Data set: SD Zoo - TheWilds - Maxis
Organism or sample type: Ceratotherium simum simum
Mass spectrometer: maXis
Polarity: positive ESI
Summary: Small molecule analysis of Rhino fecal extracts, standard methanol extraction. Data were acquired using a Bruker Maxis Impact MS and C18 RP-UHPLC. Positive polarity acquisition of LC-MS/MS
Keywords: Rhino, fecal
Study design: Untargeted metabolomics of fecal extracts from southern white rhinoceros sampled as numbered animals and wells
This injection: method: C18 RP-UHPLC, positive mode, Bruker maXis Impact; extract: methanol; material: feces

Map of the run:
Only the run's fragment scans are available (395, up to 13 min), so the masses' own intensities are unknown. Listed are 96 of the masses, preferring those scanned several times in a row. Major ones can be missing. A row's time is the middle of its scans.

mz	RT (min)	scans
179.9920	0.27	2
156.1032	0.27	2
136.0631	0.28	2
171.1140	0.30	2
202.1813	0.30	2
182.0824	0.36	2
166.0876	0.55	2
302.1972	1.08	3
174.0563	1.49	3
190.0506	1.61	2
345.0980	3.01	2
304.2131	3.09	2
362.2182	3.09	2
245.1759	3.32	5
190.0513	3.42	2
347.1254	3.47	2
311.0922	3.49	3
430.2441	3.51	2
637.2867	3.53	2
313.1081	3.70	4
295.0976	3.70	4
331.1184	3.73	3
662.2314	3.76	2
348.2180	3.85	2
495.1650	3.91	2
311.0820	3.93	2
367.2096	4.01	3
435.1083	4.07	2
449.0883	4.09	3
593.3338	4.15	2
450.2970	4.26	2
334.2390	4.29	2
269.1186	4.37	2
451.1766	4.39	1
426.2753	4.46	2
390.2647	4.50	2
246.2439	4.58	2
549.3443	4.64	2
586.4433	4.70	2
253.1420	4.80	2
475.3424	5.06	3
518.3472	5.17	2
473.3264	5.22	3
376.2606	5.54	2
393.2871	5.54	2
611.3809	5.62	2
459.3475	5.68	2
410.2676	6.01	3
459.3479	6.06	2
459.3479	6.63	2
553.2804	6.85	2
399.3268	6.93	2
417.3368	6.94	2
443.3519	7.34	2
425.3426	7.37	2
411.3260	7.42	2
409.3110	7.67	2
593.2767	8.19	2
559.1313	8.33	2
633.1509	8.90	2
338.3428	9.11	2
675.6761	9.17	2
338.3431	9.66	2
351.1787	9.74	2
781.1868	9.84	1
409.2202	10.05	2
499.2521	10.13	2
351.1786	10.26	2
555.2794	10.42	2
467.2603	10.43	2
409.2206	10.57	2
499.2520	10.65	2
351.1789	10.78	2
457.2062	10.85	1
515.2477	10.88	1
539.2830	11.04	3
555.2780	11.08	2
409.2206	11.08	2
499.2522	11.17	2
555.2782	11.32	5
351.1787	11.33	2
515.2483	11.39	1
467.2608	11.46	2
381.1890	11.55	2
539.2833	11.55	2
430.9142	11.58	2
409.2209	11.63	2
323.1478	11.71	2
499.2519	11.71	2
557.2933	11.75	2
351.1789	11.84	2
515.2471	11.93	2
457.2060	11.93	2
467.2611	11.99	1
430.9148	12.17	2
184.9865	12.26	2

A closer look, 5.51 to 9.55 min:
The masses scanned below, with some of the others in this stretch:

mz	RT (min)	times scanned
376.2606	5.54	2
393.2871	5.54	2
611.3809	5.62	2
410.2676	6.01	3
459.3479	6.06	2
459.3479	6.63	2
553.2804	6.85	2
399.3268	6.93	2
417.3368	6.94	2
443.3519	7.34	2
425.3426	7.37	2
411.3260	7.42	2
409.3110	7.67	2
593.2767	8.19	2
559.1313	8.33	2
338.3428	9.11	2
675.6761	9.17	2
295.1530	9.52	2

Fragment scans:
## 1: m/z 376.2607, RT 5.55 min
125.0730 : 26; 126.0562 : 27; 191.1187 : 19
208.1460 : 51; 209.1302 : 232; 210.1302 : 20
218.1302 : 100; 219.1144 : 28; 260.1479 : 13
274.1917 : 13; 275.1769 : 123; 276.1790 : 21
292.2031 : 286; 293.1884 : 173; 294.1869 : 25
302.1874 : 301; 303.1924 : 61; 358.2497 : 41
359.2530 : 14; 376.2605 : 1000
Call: Precursor loses H2O to 358.2497. Fragment formulas: 302.1874 C17H24N3O2+, 292.2031 C16H26N3O2+, 209.1302 C11H17N2O2+. Likely CC(C)(C)C(=O)Nc1cc(NC(=O)C(C)(C)C)cc(NC(=O)C(C)(C)C)c1 (C21H33N3O3, [M+H]+). Likely class: Benzene and substituted derivatives.
Possible structures for C21H33N3O3 [M+H]+ (probability): CC(C)(C)C(=O)Nc1cc(NC(=O)C(C)(C)C)cc(NC(=O)C(C)(C)C)c1 (0.70); not listed (0.30)

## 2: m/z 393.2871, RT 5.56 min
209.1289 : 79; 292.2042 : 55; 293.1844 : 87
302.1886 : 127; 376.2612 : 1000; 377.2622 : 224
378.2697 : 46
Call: Comes out with scan 1, and the two masses fit one molecule, C21H33N3O3, as [M+H]+ there and [M+NH4]+ here. Precursor loses NH3 to 376.2612. Assigned ions: 376.2612 C21H34N3O3+, 293.1844 C16H25N2O3+. [M+NH4]+ of C21H33N3O3; best candidate, uncertain: CC(C)(C)C(=O)Nc1cc(NC(=O)C(C)(C)C)cc(NC(=O)C(C)(C)C)c1. Likely class: Benzene and substituted derivatives.
Possible structures for C21H33N3O3 [M+NH4]+ (probability): CC(C)(C)C(=O)Nc1cc(NC(=O)C(C)(C)C)cc(NC(=O)C(C)(C)C)c1 (0.67); N-[3,5-bis(2-methylbutanoylamino)phenyl]-2-methylbutanamide, CCC(C)C(=O)Nc1cc(NC(=O)C(C)CC)cc(NC(=O)C(C)CC)c1 (0.05); not listed (0.28)

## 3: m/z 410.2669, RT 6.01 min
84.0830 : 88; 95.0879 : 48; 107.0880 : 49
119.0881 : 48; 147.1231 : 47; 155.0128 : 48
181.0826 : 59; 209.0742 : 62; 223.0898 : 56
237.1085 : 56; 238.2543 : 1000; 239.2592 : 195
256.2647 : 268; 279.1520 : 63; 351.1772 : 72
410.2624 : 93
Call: Peaks explained: 256.2647 C16H34NO+, 238.2543 C16H32N+. Probably LPE O-14:1, C19H40NO6P, as [M+H]+.

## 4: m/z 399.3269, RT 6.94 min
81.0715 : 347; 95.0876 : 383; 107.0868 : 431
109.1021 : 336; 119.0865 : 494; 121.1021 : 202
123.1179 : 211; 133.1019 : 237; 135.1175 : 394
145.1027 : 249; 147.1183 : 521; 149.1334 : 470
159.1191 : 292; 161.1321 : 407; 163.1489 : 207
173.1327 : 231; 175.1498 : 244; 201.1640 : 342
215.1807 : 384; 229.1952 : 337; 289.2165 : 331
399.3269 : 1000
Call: Assigned ions: 161.1321 C12H17+, 149.1334 C11H17+, 147.1183 C11H15+, 135.1175 C10H15+, 119.0865 C9H11+, 107.0868 C8H11+. Ion formula probably C27H43O2+.

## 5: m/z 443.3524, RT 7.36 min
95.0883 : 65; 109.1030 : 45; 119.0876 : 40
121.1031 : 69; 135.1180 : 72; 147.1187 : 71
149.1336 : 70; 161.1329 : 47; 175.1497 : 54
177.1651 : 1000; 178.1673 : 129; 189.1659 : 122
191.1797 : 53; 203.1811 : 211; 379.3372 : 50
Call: Assigned product ions: 203.1811 C15H23+, 189.1659 C14H21+, 177.1651 C13H21+, 135.1180 C10H15+. Likely formula C29H46O3 ([M+H]+, ion C29H47O3+). Likely class: Prenol lipids.

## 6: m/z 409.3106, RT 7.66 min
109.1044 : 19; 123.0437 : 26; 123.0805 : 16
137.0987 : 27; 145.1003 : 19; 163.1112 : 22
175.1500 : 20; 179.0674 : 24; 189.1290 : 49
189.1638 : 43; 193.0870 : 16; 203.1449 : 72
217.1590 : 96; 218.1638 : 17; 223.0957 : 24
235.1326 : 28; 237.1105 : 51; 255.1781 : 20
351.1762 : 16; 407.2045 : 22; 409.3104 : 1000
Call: Fragment formulas: 217.1590 C15H21O+, 203.1449 C14H19O+, 189.1638 C14H21+, 189.1290 C13H17O+, 175.1500 C13H19+, 163.1112 C11H15O+. Likely formula C28H40O2 ([M+H]+, ion C28H41O2+).
Possible structures for C28H40O2 [M+H]+ (probability): CC1CC(=O)CC2(C)C1CCC1(C)C2CC=C2C3=C(CCC(C)(C)C3=O)CCC21C (0.44); CC1(C)CC(=O)C2=C(C1)C1=CCC3C(C)(CCC4C(C)(C)C(=O)CCC43C)C1CC2 (0.06); not listed (0.50)

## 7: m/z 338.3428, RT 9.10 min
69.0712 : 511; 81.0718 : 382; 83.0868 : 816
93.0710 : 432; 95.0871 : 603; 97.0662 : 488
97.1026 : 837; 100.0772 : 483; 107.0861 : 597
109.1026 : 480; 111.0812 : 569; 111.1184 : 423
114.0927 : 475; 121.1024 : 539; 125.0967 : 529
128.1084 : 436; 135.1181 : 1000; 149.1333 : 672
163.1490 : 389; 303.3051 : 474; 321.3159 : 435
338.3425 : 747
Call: Precursor loses NH3 to 321.3159, H2O + NH3 to 303.3051. Fragment formulas: 149.1333 C11H17+, 135.1181 C10H15+, 107.0861 C8H11+, 97.1026 C7H13+, 95.0871 C7H11+, 83.0868 C6H11+. Tentatively the lipid FA 22:1 amide (C22H43NO, [M+H]+).

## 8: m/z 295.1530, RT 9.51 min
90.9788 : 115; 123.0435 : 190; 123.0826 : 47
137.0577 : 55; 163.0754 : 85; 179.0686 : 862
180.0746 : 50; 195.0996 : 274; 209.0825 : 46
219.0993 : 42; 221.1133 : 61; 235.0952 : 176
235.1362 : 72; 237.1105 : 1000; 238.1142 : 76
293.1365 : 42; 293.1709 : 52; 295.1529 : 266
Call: Assigned product ions: 235.0952 C11H16NaO4+, 195.0996 C9H16NaO3+, 179.0686 C8H12NaO3+, 90.9788 C3NaO2+. Ion formula probably C14H24NaO5+.
Possible structures for C14H24O5 [M+Na]+ (probability): 1,2-bis[(4S)-2,2-dimethyl-1,3-dioxolan-4-yl]but-3-en-2-ol, C=CC(O)(CC1COC(C)(C)O1)C1COC(C)(C)O1 (0.16); not listed (0.84)

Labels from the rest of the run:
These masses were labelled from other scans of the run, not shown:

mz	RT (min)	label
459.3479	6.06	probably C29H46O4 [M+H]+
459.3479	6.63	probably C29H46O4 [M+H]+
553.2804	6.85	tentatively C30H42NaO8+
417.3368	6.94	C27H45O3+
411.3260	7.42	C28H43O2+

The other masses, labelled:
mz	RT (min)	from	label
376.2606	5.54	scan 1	likely CC(C)(C)C(=O)Nc1cc(NC(=O)C(C)(C)C)cc(NC(=O)C(C)(C)C)c1, C21H33N3O3 [M+H]+, usually a lab contaminant
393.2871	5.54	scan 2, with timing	probably [M+NH4]+ of the molecule that gives 376.2606 (C21H33N3O3), usually a lab contaminant
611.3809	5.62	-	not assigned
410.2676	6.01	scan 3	likely LPE O-14:1, C19H40NO6P [M+H]+
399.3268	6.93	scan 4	tentatively C27H43O2+
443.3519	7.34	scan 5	probably C29H46O3 [M+H]+
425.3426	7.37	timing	probably [M+H-H2O]+ of the molecule that gives 443.3519 (C29H46O3)
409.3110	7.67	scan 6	probably C28H40O2 [M+H]+
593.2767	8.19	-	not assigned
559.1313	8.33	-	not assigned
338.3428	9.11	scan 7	tentatively FA 22:1 amide, C22H43NO [M+H]+, usually a lab contaminant
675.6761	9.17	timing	probably [2M+H]+ of the molecule that gives 338.3428 (tentatively FA 22:1 amide), usually a lab contaminant
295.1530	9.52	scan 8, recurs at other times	tentatively C14H24NaO5+ (perhaps background, or a peak's tail)

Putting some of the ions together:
- At 5.54 min, 2 masses probably come from one molecule, likely CC(C)(C)C(=O)Nc1cc(NC(=O)C(C)(C)C)cc(NC(=O)C(C)(C)C)c1 (C21H33N3O3), usually a lab contaminant: 376.2606 [M+H]+ and 393.2871 [M+NH4]+.
- At 7.34 min, 2 masses probably come from one molecule, C29H46O3: 443.3519 [M+H]+ and 425.3426 [M+H-H2O]+.
- At 9.11 min, 2 masses probably come from one molecule, tentatively FA 22:1 amide (C22H43NO), usually a lab contaminant: 338.3428 [M+H]+ and 675.6761 [2M+H]+.